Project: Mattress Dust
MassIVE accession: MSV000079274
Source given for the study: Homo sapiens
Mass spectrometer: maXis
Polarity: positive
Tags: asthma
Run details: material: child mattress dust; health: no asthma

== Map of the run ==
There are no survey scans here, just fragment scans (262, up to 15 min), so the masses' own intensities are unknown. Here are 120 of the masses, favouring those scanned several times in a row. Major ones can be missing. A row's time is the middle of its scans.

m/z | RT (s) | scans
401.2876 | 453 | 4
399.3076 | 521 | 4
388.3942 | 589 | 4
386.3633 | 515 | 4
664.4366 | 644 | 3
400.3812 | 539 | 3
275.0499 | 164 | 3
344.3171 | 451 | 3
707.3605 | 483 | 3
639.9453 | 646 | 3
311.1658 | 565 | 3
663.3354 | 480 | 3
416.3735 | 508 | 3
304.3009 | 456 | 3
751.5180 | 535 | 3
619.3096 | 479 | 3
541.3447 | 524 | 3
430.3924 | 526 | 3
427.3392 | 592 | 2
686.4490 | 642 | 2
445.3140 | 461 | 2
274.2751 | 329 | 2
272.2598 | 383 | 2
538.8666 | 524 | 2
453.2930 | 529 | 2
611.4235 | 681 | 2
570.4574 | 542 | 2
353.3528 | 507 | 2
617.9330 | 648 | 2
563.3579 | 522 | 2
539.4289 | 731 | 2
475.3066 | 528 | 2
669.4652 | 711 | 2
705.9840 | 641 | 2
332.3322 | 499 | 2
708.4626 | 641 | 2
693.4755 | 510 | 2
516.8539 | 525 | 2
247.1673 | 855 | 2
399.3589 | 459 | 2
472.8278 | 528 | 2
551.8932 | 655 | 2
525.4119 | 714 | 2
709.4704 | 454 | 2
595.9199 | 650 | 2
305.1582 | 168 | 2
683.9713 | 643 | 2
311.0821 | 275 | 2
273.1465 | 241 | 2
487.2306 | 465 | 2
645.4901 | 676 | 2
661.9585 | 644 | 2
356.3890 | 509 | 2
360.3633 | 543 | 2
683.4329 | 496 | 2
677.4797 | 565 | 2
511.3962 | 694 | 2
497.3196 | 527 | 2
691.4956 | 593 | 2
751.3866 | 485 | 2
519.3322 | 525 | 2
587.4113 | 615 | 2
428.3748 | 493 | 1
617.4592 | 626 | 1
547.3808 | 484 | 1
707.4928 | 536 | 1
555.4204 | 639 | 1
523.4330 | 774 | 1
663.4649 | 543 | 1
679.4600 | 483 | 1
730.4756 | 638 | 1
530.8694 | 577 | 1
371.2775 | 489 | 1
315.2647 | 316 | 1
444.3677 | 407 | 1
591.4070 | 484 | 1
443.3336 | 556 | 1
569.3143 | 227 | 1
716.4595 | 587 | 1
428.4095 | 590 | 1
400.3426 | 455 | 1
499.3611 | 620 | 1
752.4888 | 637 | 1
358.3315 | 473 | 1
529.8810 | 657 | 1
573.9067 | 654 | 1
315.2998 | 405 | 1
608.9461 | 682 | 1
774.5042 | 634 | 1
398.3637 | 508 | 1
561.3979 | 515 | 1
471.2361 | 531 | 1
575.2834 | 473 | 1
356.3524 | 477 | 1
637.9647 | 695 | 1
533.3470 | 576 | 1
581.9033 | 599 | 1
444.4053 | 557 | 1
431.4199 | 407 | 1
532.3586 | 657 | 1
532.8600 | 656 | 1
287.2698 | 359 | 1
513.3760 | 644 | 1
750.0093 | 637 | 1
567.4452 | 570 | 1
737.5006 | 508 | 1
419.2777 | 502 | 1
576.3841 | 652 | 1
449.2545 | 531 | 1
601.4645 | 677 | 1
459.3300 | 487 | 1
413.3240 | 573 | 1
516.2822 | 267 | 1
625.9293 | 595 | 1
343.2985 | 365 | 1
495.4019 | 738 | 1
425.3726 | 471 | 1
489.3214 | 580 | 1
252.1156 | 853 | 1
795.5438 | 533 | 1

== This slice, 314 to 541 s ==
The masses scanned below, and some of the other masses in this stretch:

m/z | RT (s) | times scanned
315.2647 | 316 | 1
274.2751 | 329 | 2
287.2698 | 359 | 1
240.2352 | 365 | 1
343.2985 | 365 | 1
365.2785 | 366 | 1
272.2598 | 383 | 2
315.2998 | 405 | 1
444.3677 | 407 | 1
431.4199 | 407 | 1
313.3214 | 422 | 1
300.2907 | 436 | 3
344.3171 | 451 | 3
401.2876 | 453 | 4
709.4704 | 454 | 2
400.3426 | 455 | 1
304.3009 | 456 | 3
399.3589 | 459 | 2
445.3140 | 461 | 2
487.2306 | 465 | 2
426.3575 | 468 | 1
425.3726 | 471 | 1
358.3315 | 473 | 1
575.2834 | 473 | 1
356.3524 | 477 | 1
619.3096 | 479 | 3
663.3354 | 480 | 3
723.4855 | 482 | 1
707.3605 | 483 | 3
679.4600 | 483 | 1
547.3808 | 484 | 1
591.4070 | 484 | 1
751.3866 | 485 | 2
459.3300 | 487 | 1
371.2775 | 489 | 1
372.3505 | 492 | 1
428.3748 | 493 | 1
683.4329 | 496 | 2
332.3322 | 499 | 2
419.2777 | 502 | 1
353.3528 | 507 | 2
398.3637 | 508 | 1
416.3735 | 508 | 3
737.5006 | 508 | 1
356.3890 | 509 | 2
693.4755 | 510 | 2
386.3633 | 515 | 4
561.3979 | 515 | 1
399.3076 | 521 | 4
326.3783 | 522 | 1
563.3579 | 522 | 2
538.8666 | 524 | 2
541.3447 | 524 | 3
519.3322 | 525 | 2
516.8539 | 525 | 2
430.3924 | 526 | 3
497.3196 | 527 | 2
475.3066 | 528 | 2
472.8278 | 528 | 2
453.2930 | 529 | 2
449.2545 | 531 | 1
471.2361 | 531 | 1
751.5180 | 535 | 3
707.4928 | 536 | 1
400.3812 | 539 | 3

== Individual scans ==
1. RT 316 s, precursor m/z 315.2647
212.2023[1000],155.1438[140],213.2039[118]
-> Tentatively 2-[3-(decanoylamino)propyl-dimethylazaniumyl]acetate, CCCCCCCCCC(=O)NCCC[N+](C)(C)CC(=O)[O-] (C17H34N2O3, [M+H]+).
Peaks: 155.1438 C10H19O+ loss of C7H16N2O2; 212.2023 C13H26NO+ loss of C4H9NO2
Chance of each structure for C17H34N2O3 [M+H]+: 2-[3-(decanoylamino)propyl-dimethylazaniumyl]acetate, CCCCCCCCCC(=O)NCCC[N+](C)(C)CC(=O)[O-] (0.54); other (0.46)

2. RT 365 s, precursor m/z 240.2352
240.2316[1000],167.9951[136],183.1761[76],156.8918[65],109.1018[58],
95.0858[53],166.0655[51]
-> Ion formula probably C15H30NO+.

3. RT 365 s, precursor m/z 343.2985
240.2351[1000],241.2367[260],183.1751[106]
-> The ion is C19H39N2O3+. This ion alone may not settle the call. Some main peaks are unassigned, so the spectrum may be mixed.

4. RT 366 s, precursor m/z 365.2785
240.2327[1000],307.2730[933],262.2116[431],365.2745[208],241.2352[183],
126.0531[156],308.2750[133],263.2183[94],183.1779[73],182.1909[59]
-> Lauramidopropyl betaine, CCCCCCCCCCCC(=O)NCCC[N+](C)(C)CC(=O)[O-] or a close isomer (C19H38N2O3, [M+Na]+). Likely class: Carboxylic acids and derivatives.
Peaks: 182.1909 C12H24N+ loss of C7H14NNaO3; 240.2327 C15H30NO+ loss of C4H8NNaO2; 262.2116 C15H29NNaO+ loss of C4H9NO2; 365.2745 C19H38N2NaO3+ (precursor)

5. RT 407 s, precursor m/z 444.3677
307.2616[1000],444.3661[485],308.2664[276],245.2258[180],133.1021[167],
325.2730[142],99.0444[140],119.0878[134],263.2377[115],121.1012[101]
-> Unassigned.

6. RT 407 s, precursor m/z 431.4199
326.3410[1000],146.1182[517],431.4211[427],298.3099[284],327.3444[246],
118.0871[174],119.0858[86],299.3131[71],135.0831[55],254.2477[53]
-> [M+H]+ of C25H54N2O3; probably CCCCCCCCCCCCCCCCN(CCO)CCCN(CCO)CCO or a near isomer.
Peaks: 118.0871 C5H12NO2+; 119.0858 C9H11+; 146.1182 C7H16NO2+; 298.3099 C19H40NO+ loss of C6H15NO2; 326.3410 C21H44NO+ loss of C4H11NO2; 431.4211 C25H55N2O3+ (precursor)

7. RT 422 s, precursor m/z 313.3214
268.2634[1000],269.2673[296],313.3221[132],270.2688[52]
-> [M+H]+ of C19H40N2O; probably N-[3-(dimethylamino)propyl]tetradecanamide, CCCCCCCCCCCCCC(=O)NCCCN(C)C or a near isomer.
Peaks: 268.2634 C17H34NO+ loss of C2H7N; 313.3221 C19H41N2O+ (precursor)

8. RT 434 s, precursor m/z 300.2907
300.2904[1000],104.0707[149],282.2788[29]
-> The ion is C18H38NO2+.
Peaks: 104.0707 C4H10NO2+ loss of C14H28; 282.2788 C18H36NO+ loss of H2O; 300.2904 C18H38NO2+ (precursor)

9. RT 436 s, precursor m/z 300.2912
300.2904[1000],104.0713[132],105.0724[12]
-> The ion is C18H38NO2+.
Peaks: 104.0713 C4H10NO2+ loss of C14H28; 300.2904 C18H38NO2+ (precursor)

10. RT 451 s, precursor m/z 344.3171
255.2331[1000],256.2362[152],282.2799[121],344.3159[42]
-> Ion formula probably C20H42NO3+.
Peaks: 255.2331 C16H31O2+ loss of C4H11NO; 282.2799 C18H36NO+ loss of C2H6O2; 344.3159 C20H42NO3+ (precursor)

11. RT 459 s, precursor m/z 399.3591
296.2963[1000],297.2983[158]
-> [M+H]+ of C23H46N2O3; probably pendecamaine, CCCCCCCCCCCCCCCC(=O)NCCC[N+](C)(C)CC(=O)[O-] or a near isomer.
Peaks: 296.2963 C19H38NO+ loss of C4H9NO2

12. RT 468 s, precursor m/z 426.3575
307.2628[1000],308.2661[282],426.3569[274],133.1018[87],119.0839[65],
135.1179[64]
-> Ion formula probably C25H48NO4+.
Peaks: 119.0839 C9H11+; 133.1018 C10H13+; 135.1179 C10H15+; 307.2628 C20H35O2+ loss of C5H13NO2; 426.3569 C25H48NO4+ (precursor)
Chance of each structure for C25H44O4 [M+NH4]+: CCC1C(O)C2C3CCC(C(C)CCO)C3(C)CC(O)C2C2(C)CCC(O)CC12 (0.11); other (0.89)

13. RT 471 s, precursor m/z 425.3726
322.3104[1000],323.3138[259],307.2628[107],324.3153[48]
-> Tentatively CCCCCCCCC=CCCCCCCCC(=O)NCCC[N+](C)(C)CC(=O)[O-] or a related isomer (C25H48N2O3, [M+H]+).
Peaks: 307.2628 C20H35O2+ loss of C5H14N2O; 322.3104 C21H40NO+ loss of C4H9NO2

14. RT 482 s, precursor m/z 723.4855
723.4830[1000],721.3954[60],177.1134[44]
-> Ion formula probably C35H72NaO13+. This ion alone may not settle the call.

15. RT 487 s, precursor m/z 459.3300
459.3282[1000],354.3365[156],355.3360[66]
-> Ion formula probably C25H47O7+. This ion alone may not settle the call.

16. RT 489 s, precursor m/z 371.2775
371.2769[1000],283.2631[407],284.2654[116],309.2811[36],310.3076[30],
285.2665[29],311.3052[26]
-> Tentative formulas, best first: C21H39O5+ 0.22.

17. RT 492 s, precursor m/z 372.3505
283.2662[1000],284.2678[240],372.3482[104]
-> Tentatively 2-hexadecanoyloxyethyl-(2-hydroxyethyl)-dimethylazanium, CCCCCCCCCCCCCCCC(=O)OCC[N+](C)(C)CCO or a related isomer (C22H46NO3, [M]+).
Peaks: 283.2662 C18H35O2+ loss of C4H11NO; 372.3482 C22H46NO3+ (precursor)

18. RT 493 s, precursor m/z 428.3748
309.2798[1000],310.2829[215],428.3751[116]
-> Tentatively CCCCCCCCC=CCCCCCCCC(=O)OCC[N+](C)(CCO)CCO or a related isomer (C25H50NO4, [M]+).
Peaks: 309.2798 C20H37O2+ loss of C5H13NO2; 428.3751 C25H50NO4+ (precursor)

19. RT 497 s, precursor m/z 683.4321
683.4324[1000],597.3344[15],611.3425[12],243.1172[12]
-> Ion formula probably C37H63O11+. A better scan would help confirm this.
Peaks: 243.1172 C19H15+; 611.3425 C32H51O11+ loss of C5H12; 683.4324 C37H63O11+ (precursor)

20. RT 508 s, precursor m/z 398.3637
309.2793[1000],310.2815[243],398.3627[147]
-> Tentatively CCCCCCCCC=CCCCCCCCC(=O)OCC[N+](C)(C)CCO or a related isomer (C24H48NO3, [M]+).
Peaks: 309.2793 C20H37O2+ loss of C4H11NO; 398.3627 C24H48NO3+ (precursor)

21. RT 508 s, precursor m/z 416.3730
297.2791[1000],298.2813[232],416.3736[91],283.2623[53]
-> Ion formula probably C24H50NO4+.
Peaks: 283.2623 C18H35O2+ loss of C6H15NO2; 297.2791 C19H37O2+ loss of C5H13NO2; 416.3736 C24H50NO4+ (precursor)
Chance of each structure for C24H50NO4 [M]+: CCCCCCCCCCCCCCCCC(=O)OCC[N+](C)(CCO)CCO (in silico) (0.11); other (0.89)

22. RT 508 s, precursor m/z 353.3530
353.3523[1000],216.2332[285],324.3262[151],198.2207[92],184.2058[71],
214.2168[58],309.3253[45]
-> Ion formula probably C22H45N2O+. A better scan would help confirm this.
Peaks: 184.2058 C12H26N+ loss of C10H19NO; 198.2207 C13H28N+ loss of C9H17NO; 214.2168 C13H28NO+ loss of C9H17N; 216.2332 C13H30NO+ loss of C9H15N; 309.3253 C20H41N2+ loss of C2H4O; 324.3262 C21H42NO+ loss of CH3N; 353.3523 C22H45N2O+ (precursor)

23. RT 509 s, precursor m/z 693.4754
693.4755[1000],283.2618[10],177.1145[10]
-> Likely formula C34H70O12 ([M+Na]+, ion C34H70NaO12+). Likely class: Organooxygen compounds. This ion alone may not settle the call.
Peaks: 283.2618 C18H35O2+; 693.4755 C34H70NaO12+ (precursor)

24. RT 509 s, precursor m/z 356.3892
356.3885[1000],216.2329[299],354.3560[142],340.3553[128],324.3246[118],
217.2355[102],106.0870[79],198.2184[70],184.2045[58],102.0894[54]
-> Tentatively didecyl-(2-hydroxyethyl)-methylazanium, CCCCCCCCCC[N+](C)(CCO)CCCCCCCCCC or a related isomer (C23H50NO, [M]+).

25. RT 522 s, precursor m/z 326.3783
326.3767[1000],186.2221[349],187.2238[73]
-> Didecyl-dimethylammonium, CCCCCCCCCC[N+](C)(C)CCCCCCCCCC or a close isomer (C22H48N, [M]+).
Peaks: 186.2221 C12H28N+ loss of C10H20; 326.3767 C22H48N+ (precursor)

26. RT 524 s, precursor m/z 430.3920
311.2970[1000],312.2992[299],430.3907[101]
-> Tentatively bis(2-hydroxyethyl)-methyl-(2-octadecanoyloxyethyl)azanium, CCCCCCCCCCCCCCCCCC(=O)OCC[N+](C)(CCO)CCO or a related isomer (C25H52NO4, [M]+).
Peaks: 311.2970 C20H39O2+ loss of C5H13NO2; 430.3907 C25H52NO4+ (precursor)

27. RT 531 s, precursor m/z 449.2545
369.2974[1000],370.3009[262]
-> Ion formula probably C20H42NaO7S+.
Peaks: 369.2974 C20H42NaO4+ loss of SO3
Chance of each structure for C20H42O7S [M+Na]+: 2-[2-(2-tetradecoxyethoxy)ethoxy]ethyl hydrogen sulfate, CCCCCCCCCCCCCCOCCOCCOCCOS(=O)(=O)O (0.22); other (0.78)

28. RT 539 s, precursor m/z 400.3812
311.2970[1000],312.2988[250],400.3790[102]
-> Tentatively 2-hydroxyethyl-dimethyl-(2-octadecanoyloxyethyl)azanium, CCCCCCCCCCCCCCCCCC(=O)OCC[N+](C)(C)CCO or a related isomer (C24H50NO3, [M]+).
Peaks: 311.2970 C20H39O2+ loss of C4H11NO; 400.3790 C24H50NO3+ (precursor)

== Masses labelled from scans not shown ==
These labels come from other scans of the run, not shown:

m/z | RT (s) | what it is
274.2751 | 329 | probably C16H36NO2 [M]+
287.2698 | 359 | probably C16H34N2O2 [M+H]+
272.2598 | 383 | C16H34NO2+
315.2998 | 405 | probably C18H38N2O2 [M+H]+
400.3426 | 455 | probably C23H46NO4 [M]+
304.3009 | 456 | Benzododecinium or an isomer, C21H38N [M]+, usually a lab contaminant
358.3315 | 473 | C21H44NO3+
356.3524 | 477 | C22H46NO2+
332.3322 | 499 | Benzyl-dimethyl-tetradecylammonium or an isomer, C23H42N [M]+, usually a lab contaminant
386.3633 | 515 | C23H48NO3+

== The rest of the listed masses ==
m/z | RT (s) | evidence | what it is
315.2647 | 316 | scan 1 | tentatively 2-[3-(decanoylamino)propyl-dimethylazaniumyl]acetate, C17H34N2O3 [M+H]+, usually a lab contaminant
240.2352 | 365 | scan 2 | tentatively C15H30NO+
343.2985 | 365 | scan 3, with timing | probably [M+H]+ of the molecule that gives 365.2785 (Lauramidopropyl betaine or an isomer), usually a lab contaminant
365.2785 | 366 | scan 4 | Lauramidopropyl betaine or an isomer, C19H38N2O3 [M+Na]+, usually a lab contaminant
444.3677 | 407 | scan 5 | unlabelled
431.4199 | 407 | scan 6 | likely CCCCCCCCCCCCCCCCN(CCO)CCCN(CCO)CCO or an isomer, C25H54N2O3 [M+H]+
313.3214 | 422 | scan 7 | likely N-[3-(dimethylamino)propyl]tetradecanamide or an isomer, C19H40N2O [M+H]+, usually a lab contaminant
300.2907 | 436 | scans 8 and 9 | C18H38NO2+
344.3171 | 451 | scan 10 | tentatively C20H42NO3+
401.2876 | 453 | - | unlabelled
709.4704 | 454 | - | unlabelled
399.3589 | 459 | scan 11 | likely pendecamaine or an isomer, C23H46N2O3 [M+H]+, usually a lab contaminant
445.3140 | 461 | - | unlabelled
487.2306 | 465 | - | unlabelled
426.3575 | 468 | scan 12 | tentatively C25H48NO4+
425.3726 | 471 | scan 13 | tentatively CCCCCCCCC=CCCCCCCCC(=O)NCCC[N+](C)(C)CC(=O)[O-] or an isomer, C25H48N2O3 [M+H]+, usually a lab contaminant
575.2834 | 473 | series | likely an ethoxylated polymer, in a series with steps of C2H4O
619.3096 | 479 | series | likely an ethoxylated polymer, in a series with steps of C2H4O
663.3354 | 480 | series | likely an ethoxylated polymer, in a series with steps of C2H4O
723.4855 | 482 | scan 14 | tentatively C35H72NaO13+
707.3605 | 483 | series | likely an ethoxylated polymer, in a series with steps of C2H4O
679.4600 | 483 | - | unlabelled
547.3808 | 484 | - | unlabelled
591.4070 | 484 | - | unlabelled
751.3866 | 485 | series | likely an ethoxylated polymer, in a series with steps of C2H4O
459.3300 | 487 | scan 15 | tentatively C25H47O7+
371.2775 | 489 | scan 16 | unlabelled
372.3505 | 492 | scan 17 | tentatively 2-hexadecanoyloxyethyl-(2-hydroxyethyl)-dimethylazanium or an isomer, C22H46NO3 [M]+
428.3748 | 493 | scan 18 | tentatively CCCCCCCCC=CCCCCCCCC(=O)OCC[N+](C)(CCO)CCO or an isomer, C25H50NO4 [M]+, usually a lab contaminant
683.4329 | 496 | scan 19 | tentatively C37H63O11+
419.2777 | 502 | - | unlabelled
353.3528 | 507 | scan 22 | tentatively C22H45N2O+
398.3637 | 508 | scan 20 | tentatively CCCCCCCCC=CCCCCCCCC(=O)OCC[N+](C)(C)CCO or an isomer, C24H48NO3 [M]+, usually a lab contaminant
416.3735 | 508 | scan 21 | tentatively C24H50NO4+
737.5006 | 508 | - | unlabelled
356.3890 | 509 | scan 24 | tentatively didecyl-(2-hydroxyethyl)-methylazanium or an isomer, C23H50NO [M]+
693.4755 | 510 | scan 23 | probably C34H70O12 [M+Na]+
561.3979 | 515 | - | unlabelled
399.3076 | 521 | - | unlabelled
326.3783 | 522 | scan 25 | Didecyl-dimethylammonium or an isomer, C22H48N [M]+, usually a lab contaminant
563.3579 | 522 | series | likely an ethoxylated polymer, in a series with steps of C2H4O
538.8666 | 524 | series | likely an ethoxylated polymer, in a series with steps of C2H4O
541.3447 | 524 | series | likely an ethoxylated polymer, in a series with steps of C2H4O
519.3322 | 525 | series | likely an ethoxylated polymer, in a series with steps of C2H4O
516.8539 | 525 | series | likely an ethoxylated polymer, in a series with steps of C2H4O
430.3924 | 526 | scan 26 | tentatively bis(2-hydroxyethyl)-methyl-(2-octadecanoyloxyethyl)azanium or an isomer, C25H52NO4 [M]+, usually a lab contaminant
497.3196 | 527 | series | likely an ethoxylated polymer, in a series with steps of C2H4O
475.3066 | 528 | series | likely an ethoxylated polymer, in a series with steps of C2H4O
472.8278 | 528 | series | likely an ethoxylated polymer, in a series with steps of C2H4O
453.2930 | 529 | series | likely an ethoxylated polymer, in a series with steps of C2H4O
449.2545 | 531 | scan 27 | tentatively C20H42NaO7S+
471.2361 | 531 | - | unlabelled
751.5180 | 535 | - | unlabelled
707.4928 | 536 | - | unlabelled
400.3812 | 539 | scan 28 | tentatively 2-hydroxyethyl-dimethyl-(2-octadecanoyloxyethyl)azanium or an isomer, C24H50NO3 [M]+, usually a lab contaminant

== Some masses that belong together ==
- At 366 s, 2 masses probably come from one molecule, Lauramidopropyl betaine or an isomer (C19H38N2O3), usually a lab contaminant: 365.2785 [M+Na]+ and 343.2985 [M+H]+.